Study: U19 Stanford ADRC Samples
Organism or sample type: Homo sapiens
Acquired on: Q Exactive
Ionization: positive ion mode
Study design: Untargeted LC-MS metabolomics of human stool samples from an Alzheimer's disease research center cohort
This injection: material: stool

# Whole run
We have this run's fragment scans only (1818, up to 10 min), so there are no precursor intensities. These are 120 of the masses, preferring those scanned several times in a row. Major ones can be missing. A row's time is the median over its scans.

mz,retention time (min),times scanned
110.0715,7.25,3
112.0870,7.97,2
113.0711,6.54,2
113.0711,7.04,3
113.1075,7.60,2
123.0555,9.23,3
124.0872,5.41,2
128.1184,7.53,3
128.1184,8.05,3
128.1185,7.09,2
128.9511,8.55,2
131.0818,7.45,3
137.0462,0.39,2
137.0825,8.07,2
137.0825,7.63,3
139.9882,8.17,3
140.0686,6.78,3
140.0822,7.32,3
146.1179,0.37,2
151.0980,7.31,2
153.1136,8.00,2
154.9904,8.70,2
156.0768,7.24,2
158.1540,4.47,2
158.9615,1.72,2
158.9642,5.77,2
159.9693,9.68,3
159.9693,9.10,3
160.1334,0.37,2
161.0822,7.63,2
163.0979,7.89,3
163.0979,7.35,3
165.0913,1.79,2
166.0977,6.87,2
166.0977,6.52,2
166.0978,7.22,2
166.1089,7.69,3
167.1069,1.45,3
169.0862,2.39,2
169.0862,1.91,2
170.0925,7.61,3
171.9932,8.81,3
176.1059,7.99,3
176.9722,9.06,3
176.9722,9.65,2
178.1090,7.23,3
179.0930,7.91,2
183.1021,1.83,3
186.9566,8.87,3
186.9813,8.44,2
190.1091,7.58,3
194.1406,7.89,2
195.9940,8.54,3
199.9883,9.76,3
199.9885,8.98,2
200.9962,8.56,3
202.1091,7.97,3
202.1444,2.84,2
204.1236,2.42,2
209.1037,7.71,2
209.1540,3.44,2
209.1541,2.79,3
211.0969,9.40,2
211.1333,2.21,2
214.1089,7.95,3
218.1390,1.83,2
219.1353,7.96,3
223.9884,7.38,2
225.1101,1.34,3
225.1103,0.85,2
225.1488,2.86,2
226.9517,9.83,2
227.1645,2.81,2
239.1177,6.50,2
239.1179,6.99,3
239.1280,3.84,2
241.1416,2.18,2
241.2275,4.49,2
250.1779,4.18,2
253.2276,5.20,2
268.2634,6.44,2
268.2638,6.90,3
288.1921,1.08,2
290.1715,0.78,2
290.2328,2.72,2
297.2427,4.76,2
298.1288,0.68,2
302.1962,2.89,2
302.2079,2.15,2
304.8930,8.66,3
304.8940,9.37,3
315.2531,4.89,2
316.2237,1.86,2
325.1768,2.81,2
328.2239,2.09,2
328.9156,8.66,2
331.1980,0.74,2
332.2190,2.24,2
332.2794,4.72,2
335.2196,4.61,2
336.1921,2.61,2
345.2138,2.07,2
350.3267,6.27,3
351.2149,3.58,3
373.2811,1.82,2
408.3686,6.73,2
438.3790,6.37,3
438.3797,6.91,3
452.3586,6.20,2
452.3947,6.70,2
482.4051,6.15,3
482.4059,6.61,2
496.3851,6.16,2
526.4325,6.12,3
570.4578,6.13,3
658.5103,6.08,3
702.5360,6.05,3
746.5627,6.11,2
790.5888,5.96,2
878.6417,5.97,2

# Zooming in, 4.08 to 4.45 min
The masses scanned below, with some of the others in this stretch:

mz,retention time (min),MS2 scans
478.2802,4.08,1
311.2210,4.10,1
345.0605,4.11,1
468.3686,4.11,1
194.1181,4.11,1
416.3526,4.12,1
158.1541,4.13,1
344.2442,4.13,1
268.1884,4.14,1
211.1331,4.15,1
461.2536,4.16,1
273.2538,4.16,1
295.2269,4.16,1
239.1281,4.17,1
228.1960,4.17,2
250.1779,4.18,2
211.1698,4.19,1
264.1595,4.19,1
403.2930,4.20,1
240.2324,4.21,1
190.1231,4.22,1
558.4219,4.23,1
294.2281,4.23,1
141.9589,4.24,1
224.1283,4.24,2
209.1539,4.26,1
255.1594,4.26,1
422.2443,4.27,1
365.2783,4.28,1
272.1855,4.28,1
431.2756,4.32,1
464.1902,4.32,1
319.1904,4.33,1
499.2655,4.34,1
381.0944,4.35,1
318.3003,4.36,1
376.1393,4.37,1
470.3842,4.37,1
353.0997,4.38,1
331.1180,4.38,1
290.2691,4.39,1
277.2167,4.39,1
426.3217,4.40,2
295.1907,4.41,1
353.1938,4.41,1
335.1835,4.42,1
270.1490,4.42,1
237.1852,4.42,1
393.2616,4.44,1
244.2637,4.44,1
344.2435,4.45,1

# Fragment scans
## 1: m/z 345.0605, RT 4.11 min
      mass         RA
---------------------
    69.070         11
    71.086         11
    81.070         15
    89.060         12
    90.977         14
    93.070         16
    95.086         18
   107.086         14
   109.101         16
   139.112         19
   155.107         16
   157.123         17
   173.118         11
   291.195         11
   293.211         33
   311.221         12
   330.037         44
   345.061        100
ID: Likely formula C17H12O8 ([M+H]+, ion C17H13O8+).

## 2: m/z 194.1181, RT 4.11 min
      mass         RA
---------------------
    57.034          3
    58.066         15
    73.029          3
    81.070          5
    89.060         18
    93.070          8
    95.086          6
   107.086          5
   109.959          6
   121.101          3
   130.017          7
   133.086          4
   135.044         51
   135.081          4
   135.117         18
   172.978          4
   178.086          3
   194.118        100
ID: Tentative composition C11H16NO2+.
Peak assignments: m/z 194.118 precursor; m/z 178.086 C10H12NO2+ loss of CH4; m/z 135.117 C10H15+ loss of CHNO2; m/z 135.081 C9H11O+ loss of C2H5NO; m/z 135.044 C8H7O2+ loss of C3H9N; m/z 121.101 C9H13+ loss of C2H3NO2; m/z 107.086 C8H11+ loss of C3H5NO2; m/z 95.086 C7H11+ loss of C4H5NO2; m/z 93.070 C7H9+; m/z 81.070 C6H9+; m/z 73.029 C3H5O2+; m/z 58.066 C3H8N+; m/z 57.034 C3H5O+

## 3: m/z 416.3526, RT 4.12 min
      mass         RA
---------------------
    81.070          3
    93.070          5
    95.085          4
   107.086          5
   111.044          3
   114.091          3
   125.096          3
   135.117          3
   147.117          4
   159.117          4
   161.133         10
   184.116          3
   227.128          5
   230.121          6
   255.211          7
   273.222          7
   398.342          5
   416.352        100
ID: Tentatively Tomatidine, CC1CCC2(NC1)OC1CC3C4CCC5CC(O)CCC5(C)C4CCC3(C)C1C2C (C27H45NO2, [M+H]+).
Structure candidates for C27H45NO2 [M+H]+, most likely first: Tomatidine, CC1CCC2(NC1)OC1CC3C4CCC5CC(O)CCC5(C)C4CCC3(C)C1C2C, p=0.67; CC1=C(CCC(C)CN)OC2CC3C4CCC5CC(O)CCC5(C)C4CCC3(C)C12, p=0.10; none of these, p=0.23
Peak assignments: m/z 416.352 precursor; m/z 398.342 C27H44NO+ loss of H2O; m/z 273.222 C19H29O+; m/z 255.211 C19H27+; m/z 161.133 C12H17+; m/z 159.117 C12H15+; m/z 147.117 C11H15+; m/z 135.117 C10H15+; m/z 125.096 C8H13O+; m/z 114.091 C6H12NO+; m/z 111.044 C6H7O2+; m/z 107.086 C8H11+; m/z 95.085 C7H11+; m/z 93.070 C7H9+; m/z 81.070 C6H9+

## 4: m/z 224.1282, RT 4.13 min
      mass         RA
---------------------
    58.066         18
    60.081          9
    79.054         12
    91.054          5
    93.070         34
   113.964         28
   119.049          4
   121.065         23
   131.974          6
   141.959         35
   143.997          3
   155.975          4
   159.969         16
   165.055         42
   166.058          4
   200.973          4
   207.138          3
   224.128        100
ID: Tentative composition C12H18NO3+.
Peak assignments: m/z 224.128 precursor; m/z 165.055 C9H9O3+ loss of C3H9N; m/z 121.065 C8H9O+; m/z 119.049 C8H7O+; m/z 93.070 C7H9+; m/z 91.054 C7H7+; m/z 79.054 C6H7+; m/z 60.081 C3H10N+; m/z 58.066 C3H8N+

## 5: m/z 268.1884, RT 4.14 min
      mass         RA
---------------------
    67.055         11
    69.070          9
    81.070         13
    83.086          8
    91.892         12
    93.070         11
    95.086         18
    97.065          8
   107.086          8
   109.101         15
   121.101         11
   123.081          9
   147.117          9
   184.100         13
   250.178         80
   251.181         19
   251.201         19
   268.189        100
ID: Mass differences fit H2O to 250.178. Low-mass fragments fit 83.086 C6H11+, 69.070 C5H9+, 67.055 C5H7+. Ranked ion formulas (unconfirmed): C13H27NNaO3+, score 0.28.

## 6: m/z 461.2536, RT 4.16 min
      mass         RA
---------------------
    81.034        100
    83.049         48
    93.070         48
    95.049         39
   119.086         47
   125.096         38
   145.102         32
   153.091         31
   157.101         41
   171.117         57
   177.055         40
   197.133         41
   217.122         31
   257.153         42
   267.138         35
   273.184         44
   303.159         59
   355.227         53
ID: Tentative composition C26H37O7+.
Peak assignments: m/z 355.227 C23H31O3+; m/z 303.159 C18H23O4+; m/z 267.138 C18H19O2+; m/z 257.153 C17H21O2+; m/z 217.122 C14H17O2+; m/z 197.133 C15H17+; m/z 177.055 C10H9O3+; m/z 171.117 C13H15+; m/z 157.101 C12H13+; m/z 153.091 C9H13O2+; m/z 145.102 C11H13+; m/z 125.096 C8H13O+; m/z 119.086 C9H11+; m/z 95.049 C6H7O+; m/z 93.070 C7H9+; m/z 83.049 C5H7O+; m/z 81.034 C5H5O+

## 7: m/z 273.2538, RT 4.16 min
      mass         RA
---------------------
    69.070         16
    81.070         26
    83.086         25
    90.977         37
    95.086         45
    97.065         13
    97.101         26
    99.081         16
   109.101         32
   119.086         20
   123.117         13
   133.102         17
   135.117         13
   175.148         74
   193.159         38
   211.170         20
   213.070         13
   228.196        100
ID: Mass differences fit C2H7N to 228.196. Low-mass fragments fit 123.117 C9H15+, 109.101 C8H13+, 99.081 C6H11O+, 97.101 C7H13+, 95.086 C7H11+, 83.086 C6H11+, 81.070 C6H9+, 69.070 C5H9+. Ranked ion formulas (unconfirmed): C15H33N2O2+, score 0.11.

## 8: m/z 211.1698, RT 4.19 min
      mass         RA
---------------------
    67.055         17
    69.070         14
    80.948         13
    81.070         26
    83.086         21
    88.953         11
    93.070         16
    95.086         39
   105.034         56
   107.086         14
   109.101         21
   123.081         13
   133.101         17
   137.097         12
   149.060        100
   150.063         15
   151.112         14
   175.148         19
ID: Likely formula C13H22O2 ([M+H]+, ion C13H23O2+).
Peak assignments: m/z 175.148 C13H19+ loss of 2 H2O; m/z 151.112 C10H15O+ loss of C3H8O; m/z 137.097 C9H13O+ loss of C4H10O; m/z 133.101 C10H13+; m/z 123.081 C8H11O+ loss of C5H12O; m/z 109.101 C8H13+; m/z 107.086 C8H11+; m/z 95.086 C7H11+; m/z 93.070 C7H9+; m/z 83.086 C6H11+; m/z 81.070 C6H9+; m/z 69.070 C5H9+; m/z 67.055 C5H7+

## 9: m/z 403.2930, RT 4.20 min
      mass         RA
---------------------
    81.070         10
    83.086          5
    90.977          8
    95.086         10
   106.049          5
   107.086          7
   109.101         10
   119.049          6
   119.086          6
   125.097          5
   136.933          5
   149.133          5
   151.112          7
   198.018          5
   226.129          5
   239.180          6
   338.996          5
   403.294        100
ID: Likely formula C22H40N2O3 ([M+Na]+, ion C22H40N2NaO3+). Another ion of the same compound would help confirm this.
Peak assignments: m/z 403.294 precursor; m/z 151.112 C10H15O+; m/z 149.133 C11H17+; m/z 125.097 C8H13O+; m/z 119.086 C9H11+; m/z 119.049 C8H7O+; m/z 109.101 C8H13+; m/z 107.086 C8H11+; m/z 106.049 C3H8NO3+; m/z 95.086 C7H11+; m/z 83.086 C6H11+; m/z 81.070 C6H9+

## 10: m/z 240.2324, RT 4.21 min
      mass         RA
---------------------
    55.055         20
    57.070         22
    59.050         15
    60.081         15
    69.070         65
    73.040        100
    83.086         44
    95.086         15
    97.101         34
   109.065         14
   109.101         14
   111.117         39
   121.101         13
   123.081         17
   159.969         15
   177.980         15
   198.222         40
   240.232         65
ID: Tentative composition C15H30NO+.
Peak assignments: m/z 240.232 precursor; m/z 198.222 C13H28N+ loss of C2H2O; m/z 123.081 C8H11O+; m/z 121.101 C9H13+; m/z 111.117 C8H15+; m/z 109.101 C8H13+; m/z 109.065 C7H9O+; m/z 97.101 C7H13+; m/z 95.086 C7H11+; m/z 83.086 C6H11+; m/z 69.070 C5H9+; m/z 60.081 C3H10N+; m/z 59.050 C3H7O+; m/z 57.070 C4H9+; m/z 55.055 C4H7+

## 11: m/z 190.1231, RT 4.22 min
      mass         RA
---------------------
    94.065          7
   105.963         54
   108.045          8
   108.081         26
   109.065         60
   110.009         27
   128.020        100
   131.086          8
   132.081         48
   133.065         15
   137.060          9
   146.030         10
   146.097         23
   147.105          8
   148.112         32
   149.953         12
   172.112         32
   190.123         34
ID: Likely formula C12H15NO ([M+H]+, ion C12H16NO+).
Peak assignments: m/z 190.123 precursor; m/z 172.112 C12H14N+ loss of H2O; m/z 148.112 C10H14N+ loss of C2H2O; m/z 146.097 C10H12N+ loss of C2H4O; m/z 133.065 C9H9O+ loss of C3H7N; m/z 132.081 C9H10N+ loss of C3H6O; m/z 131.086 C10H11+ loss of C2H5NO; m/z 109.065 C7H9O+ loss of C5H7N; m/z 108.081 C7H10N+ loss of C5H6O; m/z 108.045 C6H6NO+ loss of C6H10; m/z 94.065 C6H8N+ loss of C6H8O

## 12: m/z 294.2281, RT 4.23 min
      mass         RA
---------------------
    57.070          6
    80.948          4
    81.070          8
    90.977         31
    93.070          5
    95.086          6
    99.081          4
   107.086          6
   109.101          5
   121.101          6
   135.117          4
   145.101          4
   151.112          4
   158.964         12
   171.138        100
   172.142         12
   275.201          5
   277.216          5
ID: Composition C14H32NO5+; not identified further. Much of the strong signal is not assigned to this ion.

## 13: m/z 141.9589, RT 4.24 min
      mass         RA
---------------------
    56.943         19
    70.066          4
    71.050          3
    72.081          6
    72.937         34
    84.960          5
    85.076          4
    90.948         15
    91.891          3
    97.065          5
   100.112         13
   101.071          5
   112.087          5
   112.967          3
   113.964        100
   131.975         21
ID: Reads as inorganic or metal-containing ion.

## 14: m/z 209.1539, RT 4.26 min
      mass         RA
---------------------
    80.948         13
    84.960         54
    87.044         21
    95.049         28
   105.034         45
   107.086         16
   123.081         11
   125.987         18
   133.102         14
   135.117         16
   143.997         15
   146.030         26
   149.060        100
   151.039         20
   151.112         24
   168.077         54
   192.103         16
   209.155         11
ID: Composition C13H21O2+; not identified further. A better scan would help confirm this. Much of the strong signal is not assigned to this ion.

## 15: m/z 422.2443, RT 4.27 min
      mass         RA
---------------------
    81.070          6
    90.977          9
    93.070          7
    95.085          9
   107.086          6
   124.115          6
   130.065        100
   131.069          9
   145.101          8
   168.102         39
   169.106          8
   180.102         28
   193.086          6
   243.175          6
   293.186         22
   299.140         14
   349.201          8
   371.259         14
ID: Likely formula C25H31N3O3 ([M+H]+, ion C25H32N3O3+).
Peak assignments: m/z 299.140 C17H19N2O3+; m/z 293.186 C16H25N2O3+; m/z 243.175 C17H23O+; m/z 193.086 C11H13O3+; m/z 180.102 C10H14NO2+; m/z 168.102 C9H14NO2+; m/z 145.101 C11H13+; m/z 130.065 C9H8N+; m/z 107.086 C8H11+; m/z 95.085 C7H11+; m/z 93.070 C7H9+; m/z 81.070 C6H9+

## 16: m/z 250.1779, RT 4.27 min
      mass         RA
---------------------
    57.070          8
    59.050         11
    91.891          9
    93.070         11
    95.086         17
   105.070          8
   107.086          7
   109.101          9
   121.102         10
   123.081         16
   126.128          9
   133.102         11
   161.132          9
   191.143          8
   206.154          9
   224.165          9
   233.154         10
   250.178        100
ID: Tentatively CCC12COC(C(C)C)N1C(C(C)C)OC2 (C13H25NO2, [M+Na]+).
Structure candidates for C13H25NO2 [M+Na]+, most likely first: CCC12COC(C(C)C)N1C(C(C)C)OC2, p=0.51; none of these, p=0.49
Peak assignments: m/z 250.178 precursor; m/z 191.143 C13H19O+; m/z 161.132 C12H17+; m/z 133.102 C10H13+; m/z 126.128 C8H16N+; m/z 123.081 C8H11O+; m/z 121.102 C9H13+; m/z 109.101 C8H13+; m/z 107.086 C8H11+; m/z 105.070 C8H9+; m/z 95.086 C7H11+; m/z 93.070 C7H9+; m/z 59.050 C3H7O+; m/z 57.070 C4H9+

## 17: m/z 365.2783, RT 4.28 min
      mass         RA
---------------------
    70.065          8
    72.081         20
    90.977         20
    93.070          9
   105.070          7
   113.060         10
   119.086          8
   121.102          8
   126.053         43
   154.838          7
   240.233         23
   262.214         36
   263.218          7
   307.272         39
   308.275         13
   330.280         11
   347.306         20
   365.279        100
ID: Tentatively Lauramidopropyl betaine, CCCCCCCCCCCC(=O)NCCC[N+](C)(C)CC(=O)[O-] or a related isomer (C19H38N2O3, [M+Na]+). Likely class: Carboxylic acids and derivatives.
Peak assignments: m/z 365.279 precursor; m/z 307.272 C17H36N2NaO+ loss of C2H2O2; m/z 262.214 C15H29NNaO+; m/z 240.233 C15H30NO+; m/z 126.053 C4H9NNaO2+; m/z 121.102 C9H13+; m/z 119.086 C9H11+; m/z 113.060 C6H9O2+; m/z 105.070 C8H9+; m/z 93.070 C7H9+; m/z 72.081 C4H10N+; m/z 70.065 C4H8N+

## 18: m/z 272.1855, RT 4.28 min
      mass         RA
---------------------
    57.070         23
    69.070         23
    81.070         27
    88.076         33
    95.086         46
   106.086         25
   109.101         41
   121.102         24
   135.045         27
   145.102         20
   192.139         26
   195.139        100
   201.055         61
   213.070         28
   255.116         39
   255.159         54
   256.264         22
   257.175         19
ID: Tentative composition C14H26NO4+.
Peak assignments: m/z 255.159 C14H23O4+ loss of NH3; m/z 195.139 C12H19O2+ loss of C2H7NO2; m/z 192.139 C12H18NO+; m/z 145.102 C11H13+; m/z 135.045 C8H7O2+; m/z 121.102 C9H13+; m/z 109.101 C8H13+; m/z 106.086 C4H12NO2+; m/z 95.086 C7H11+; m/z 88.076 C4H10NO+; m/z 81.070 C6H9+; m/z 69.070 C5H9+; m/z 57.070 C4H9+

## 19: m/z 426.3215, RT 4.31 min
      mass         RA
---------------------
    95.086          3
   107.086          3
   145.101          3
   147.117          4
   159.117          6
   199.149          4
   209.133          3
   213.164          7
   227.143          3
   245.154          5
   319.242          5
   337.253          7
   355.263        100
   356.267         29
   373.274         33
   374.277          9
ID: Level 2: cholic acid | C24H40O5 | [M+NH4]+ | C1C(O)C2C(CC(O)C3(C)C(C(C)CCC(=O)O)CCC23)C2(C)CCC(O)CC12. Class: Steroids and steroid derivatives.
Peak assignments: m/z 373.274 C24H37O3+ loss of 2 H2O + NH3; m/z 355.263 C24H35O2+; m/z 337.253 C24H33O+; m/z 227.143 C16H19O+; m/z 213.164 C16H21+; m/z 209.133 C16H17+; m/z 199.149 C15H19+; m/z 159.117 C12H15+; m/z 147.117 C11H15+; m/z 145.101 C11H13+; m/z 107.086 C8H11+; m/z 95.086 C7H11+

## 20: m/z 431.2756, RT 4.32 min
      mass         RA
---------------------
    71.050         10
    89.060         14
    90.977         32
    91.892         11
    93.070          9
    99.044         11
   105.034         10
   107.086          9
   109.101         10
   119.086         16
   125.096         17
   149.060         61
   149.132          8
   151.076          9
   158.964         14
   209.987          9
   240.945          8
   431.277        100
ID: Appears at about the same time as scan 19, and the two masses fit one molecule, C24H40O5, as [M+NH4]+ there and [M+Na]+ here. Without that clue: Low-mass fragments fit 151.076 C9H11O2+, 149.132 C11H17+, 125.096 C8H13O+, 119.086 C9H11+, 109.101 C8H13+, 107.086 C8H11+, 99.044 C5H7O2+, 93.070 C7H9+, 89.060 C4H9O2+, 71.050 C4H7O+. Possible markers: 89.060 (polyethylene glycol unit).

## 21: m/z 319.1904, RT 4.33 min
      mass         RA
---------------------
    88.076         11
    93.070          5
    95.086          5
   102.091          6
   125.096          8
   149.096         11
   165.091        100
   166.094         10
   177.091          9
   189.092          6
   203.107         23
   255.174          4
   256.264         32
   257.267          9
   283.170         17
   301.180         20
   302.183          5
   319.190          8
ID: Likely formula C19H26O4 ([M+H]+, ion C19H27O4+).
Structure candidates for C19H26O4 [M+H]+, most likely first: Cc1c(C)c2c(c(C)c1O)C=CC(C)(CCCC(C)C(=O)O)O2 (in silico), p=0.12; none of these, p=0.88
Peak assignments: m/z 319.190 precursor; m/z 301.180 C19H25O3+ loss of H2O; m/z 283.170 C19H23O2+ loss of 2 H2O; m/z 255.174 C18H23O+ loss of CH2O2 + H2O; m/z 203.107 C13H15O2+; m/z 189.092 C12H13O2+; m/z 177.091 C11H13O2+; m/z 165.091 C10H13O2+; m/z 149.096 C10H13O+; m/z 125.096 C8H13O+; m/z 95.086 C7H11+; m/z 93.070 C7H9+

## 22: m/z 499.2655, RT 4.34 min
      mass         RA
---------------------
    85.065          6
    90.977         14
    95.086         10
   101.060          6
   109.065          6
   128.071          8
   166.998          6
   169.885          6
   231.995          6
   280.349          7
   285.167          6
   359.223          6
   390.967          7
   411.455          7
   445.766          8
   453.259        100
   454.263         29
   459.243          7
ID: Mass differences fit CH2O2 to 453.259. Ranked ion formulas (unconfirmed): C24H39N2O9+, score 0.77. Top candidate: [M+H]+ of C24H38N2O9. Under C24H39N2O9+: peaks explained: 453.259 C23H37N2O7+, 359.223 C22H31O4+, 285.167 C10H25N2O7+, 128.071 C6H10NO2+, 109.065 C7H9O+, 101.060 C5H9O2+, 95.086 C7H11+, 85.065 C5H9O+.

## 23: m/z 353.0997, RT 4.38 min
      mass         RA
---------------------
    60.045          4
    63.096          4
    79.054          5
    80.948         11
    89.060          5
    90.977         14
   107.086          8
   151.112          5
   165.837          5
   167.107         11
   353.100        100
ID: Tentative composition C18H18NaO6+.

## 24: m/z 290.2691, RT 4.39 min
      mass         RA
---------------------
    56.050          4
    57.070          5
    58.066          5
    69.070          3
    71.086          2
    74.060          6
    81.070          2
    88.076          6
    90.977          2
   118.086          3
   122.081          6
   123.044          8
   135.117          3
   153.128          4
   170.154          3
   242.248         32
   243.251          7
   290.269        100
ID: Tentative composition C16H36NO3+.
Structure candidates for C16H32O3 [M+NH4]+, most likely first: 16-hydroxypalmitic acid, O=C(O)CCCCCCCCCCCCCCCO, p=0.10; hydroxyhexadecanoate, CCCCCCCCCCCCCCC(O)C(=O)O, p=0.05; none of these, p=0.85
Peak assignments: m/z 290.269 precursor; m/z 242.248 C15H32NO+ loss of CH4O2; m/z 153.128 C10H17O+; m/z 135.117 C10H15+; m/z 122.081 C4H12NO3+; m/z 118.086 C5H12NO2+; m/z 88.076 C4H10NO+; m/z 81.070 C6H9+; m/z 74.060 C3H8NO+; m/z 71.086 C5H11+; m/z 69.070 C5H9+; m/z 58.066 C3H8N+; m/z 57.070 C4H9+; m/z 56.050 C3H6N+

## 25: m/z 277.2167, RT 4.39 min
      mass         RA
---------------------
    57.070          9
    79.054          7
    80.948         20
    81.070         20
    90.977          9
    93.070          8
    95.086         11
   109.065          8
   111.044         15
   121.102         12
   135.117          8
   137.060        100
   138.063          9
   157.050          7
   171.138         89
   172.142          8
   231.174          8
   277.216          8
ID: Composition C18H29O2+; not identified further. A better scan would help confirm this.
Peak assignments: m/z 277.216 precursor; m/z 231.174 C16H23O+ loss of C2H6O; m/z 171.138 C10H19O2+; m/z 137.060 C8H9O2+; m/z 135.117 C10H15+; m/z 121.102 C9H13+; m/z 111.044 C6H7O2+; m/z 109.065 C7H9O+; m/z 95.086 C7H11+; m/z 93.070 C7H9+; m/z 81.070 C6H9+; m/z 79.054 C6H7+; m/z 57.070 C4H9+

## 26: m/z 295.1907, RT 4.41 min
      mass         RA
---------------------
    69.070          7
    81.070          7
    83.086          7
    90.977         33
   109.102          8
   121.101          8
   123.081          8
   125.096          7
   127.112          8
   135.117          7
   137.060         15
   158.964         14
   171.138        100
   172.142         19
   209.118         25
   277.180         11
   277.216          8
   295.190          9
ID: Likely formula C17H26O4 ([M+H]+, ion C17H27O4+).
Peak assignments: m/z 295.190 precursor; m/z 277.180 C17H25O3+ loss of H2O; m/z 209.118 C12H17O3+ loss of C5H10O; m/z 171.138 C10H19O2+; m/z 137.060 C8H9O2+; m/z 135.117 C10H15+; m/z 127.112 C8H15O+; m/z 125.096 C8H13O+; m/z 123.081 C8H11O+; m/z 121.101 C9H13+; m/z 109.102 C8H13+; m/z 83.086 C6H11+; m/z 81.070 C6H9+; m/z 69.070 C5H9+

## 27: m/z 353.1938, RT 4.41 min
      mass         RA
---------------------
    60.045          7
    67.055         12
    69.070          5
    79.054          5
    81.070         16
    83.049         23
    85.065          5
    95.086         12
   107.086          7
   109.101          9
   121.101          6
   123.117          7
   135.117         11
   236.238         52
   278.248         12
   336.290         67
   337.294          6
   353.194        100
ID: Composition C17H30NaO6+; not identified further. Another ion of the same compound would help confirm this.

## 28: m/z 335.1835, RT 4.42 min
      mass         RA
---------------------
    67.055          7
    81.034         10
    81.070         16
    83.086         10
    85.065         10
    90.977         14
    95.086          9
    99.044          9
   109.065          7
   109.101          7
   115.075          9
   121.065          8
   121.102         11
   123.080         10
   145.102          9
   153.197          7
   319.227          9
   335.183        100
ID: Tentatively Arteether, CCOC1OC2OC3(C)CCC4C(C)CCC(C1C)C24OO3 (C17H28O5, [M+Na]+). A better scan would help confirm this.
Structure candidates for C17H28O5 [M+Na]+, most likely first: Arteether, CCOC1OC2OC3(C)CCC4C(C)CCC(C1C)C24OO3, p=0.54; none of these, p=0.46
Peak assignments: m/z 335.183 precursor; m/z 145.102 C11H13+; m/z 123.080 C8H11O+; m/z 121.102 C9H13+; m/z 121.065 C8H9O+; m/z 115.075 C6H11O2+; m/z 109.101 C8H13+; m/z 109.065 C7H9O+; m/z 99.044 C5H7O2+; m/z 95.086 C7H11+; m/z 85.065 C5H9O+; m/z 83.086 C6H11+; m/z 81.070 C6H9+; m/z 81.034 C5H5O+; m/z 67.055 C5H7+

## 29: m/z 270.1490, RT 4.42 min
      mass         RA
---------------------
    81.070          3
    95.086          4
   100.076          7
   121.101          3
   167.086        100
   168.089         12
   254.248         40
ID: Likely formula C17H16O2 ([M+NH4]+, ion C17H20NO2+).
Peak assignments: m/z 167.086 C13H11+; m/z 95.086 C7H11+

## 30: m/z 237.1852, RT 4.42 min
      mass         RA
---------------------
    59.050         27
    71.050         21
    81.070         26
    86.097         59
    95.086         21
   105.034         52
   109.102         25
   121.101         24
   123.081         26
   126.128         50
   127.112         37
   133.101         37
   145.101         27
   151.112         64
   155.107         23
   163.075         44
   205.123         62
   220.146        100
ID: Low-mass fragments fit 155.107 C9H15O2+, 151.112 C10H15O+, 133.101 C10H13+, 127.112 C8H15O+, 123.081 C8H11O+, 121.101 C9H13+, 109.102 C8H13+, 95.086 C7H11+, 86.097 C5H12N+, 81.070 C6H9+, 71.050 C4H7O+, 59.050 C3H7O+. Possible markers: 86.097 (leucine or isoleucine immonium).

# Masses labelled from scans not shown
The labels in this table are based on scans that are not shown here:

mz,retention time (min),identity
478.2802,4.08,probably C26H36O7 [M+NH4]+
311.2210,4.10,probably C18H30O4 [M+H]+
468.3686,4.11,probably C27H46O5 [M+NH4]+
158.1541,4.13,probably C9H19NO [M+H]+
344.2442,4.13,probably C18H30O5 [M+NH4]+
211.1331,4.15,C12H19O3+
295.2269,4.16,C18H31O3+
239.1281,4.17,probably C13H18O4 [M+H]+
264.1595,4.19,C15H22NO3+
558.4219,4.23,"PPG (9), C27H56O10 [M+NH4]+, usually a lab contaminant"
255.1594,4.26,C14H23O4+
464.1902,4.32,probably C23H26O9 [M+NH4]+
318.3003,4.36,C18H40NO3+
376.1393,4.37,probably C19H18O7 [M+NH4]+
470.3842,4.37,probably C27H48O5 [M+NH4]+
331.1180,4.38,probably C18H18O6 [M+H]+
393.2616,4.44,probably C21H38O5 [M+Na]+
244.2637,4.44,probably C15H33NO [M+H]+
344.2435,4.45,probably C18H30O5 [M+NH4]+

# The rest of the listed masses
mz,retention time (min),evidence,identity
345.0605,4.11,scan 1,probably C17H12O8 [M+H]+
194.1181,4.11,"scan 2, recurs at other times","tentatively C11H16NO2+ (perhaps background, or a peak's tail)"
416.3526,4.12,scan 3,"tentatively Tomatidine, C27H45NO2 [M+H]+"
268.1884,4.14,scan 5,unlabelled
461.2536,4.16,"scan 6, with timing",probably [M+H]+ of the molecule that gives 478.2802 (C26H36O7)
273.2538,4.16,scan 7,unlabelled
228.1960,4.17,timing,probably [M+H]+ of the molecule that gives 250.1779 (tentatively CCC12COC(C(C)C)N1C(C(C)C)OC2)
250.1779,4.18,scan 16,"tentatively CCC12COC(C(C)C)N1C(C(C)C)OC2, C13H25NO2 [M+Na]+"
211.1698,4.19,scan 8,probably C13H22O2 [M+H]+
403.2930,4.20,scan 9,probably C22H40N2O3 [M+Na]+
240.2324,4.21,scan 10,tentatively C15H30NO+
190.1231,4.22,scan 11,probably C12H15NO [M+H]+
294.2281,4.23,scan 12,probably C14H32NO5+ (the spectrum may be mixed)
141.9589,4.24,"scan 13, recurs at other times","probably an inorganic or metal-containing ion (perhaps background, or a peak's tail)"
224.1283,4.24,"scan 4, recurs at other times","tentatively C12H18NO3+ (perhaps background, or a peak's tail)"
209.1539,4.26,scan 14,probably C13H21O2+ (the spectrum may be mixed)
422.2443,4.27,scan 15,probably C25H31N3O3 [M+H]+
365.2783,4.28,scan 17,"tentatively Lauramidopropyl betaine or an isomer, C19H38N2O3 [M+Na]+, usually a lab contaminant"
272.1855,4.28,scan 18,tentatively C14H26NO4+
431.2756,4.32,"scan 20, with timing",probably [M+Na]+ of the molecule that gives 426.3217 (putatively cholic acid)
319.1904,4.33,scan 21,probably C19H26O4 [M+H]+
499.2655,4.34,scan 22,unlabelled
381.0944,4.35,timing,probably [M+Na]+ of the molecule that gives 376.1393 (C19H18O7)
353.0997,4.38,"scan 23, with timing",probably [M+Na]+ of the molecule that gives 331.1180 (C18H18O6)
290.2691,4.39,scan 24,tentatively C16H36NO3+
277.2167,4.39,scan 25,probably C18H29O2+
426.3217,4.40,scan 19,"putatively cholic acid, C24H40O5 [M+NH4]+"
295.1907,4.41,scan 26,probably C17H26O4 [M+H]+
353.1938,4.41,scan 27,probably C17H30NaO6+
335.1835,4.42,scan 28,"tentatively Arteether, C17H28O5 [M+Na]+"
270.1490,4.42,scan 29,probably C17H16O2 [M+NH4]+
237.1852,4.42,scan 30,unlabelled

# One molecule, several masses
- At 4.08 min, 2 masses probably come from one molecule, C26H36O7: 478.2802 [M+NH4]+ and 461.2536 [M+H]+.
- At 4.18 min, 2 masses probably come from one molecule, tentatively CCC12COC(C(C)C)N1C(C(C)C)OC2 (C13H25NO2): 250.1779 [M+Na]+ and 228.1960 [M+H]+.
- At 4.37 min, 2 masses probably come from one molecule, C19H18O7: 376.1393 [M+NH4]+ and 381.0944 [M+Na]+.
- At 4.38 min, 2 masses probably come from one molecule, C18H18O6: 331.1180 [M+H]+ and 353.0997 [M+Na]+.
- At 4.40 min, 2 masses probably come from one molecule, putatively cholic acid (C24H40O5): 426.3217 [M+NH4]+ and 431.2756 [M+Na]+.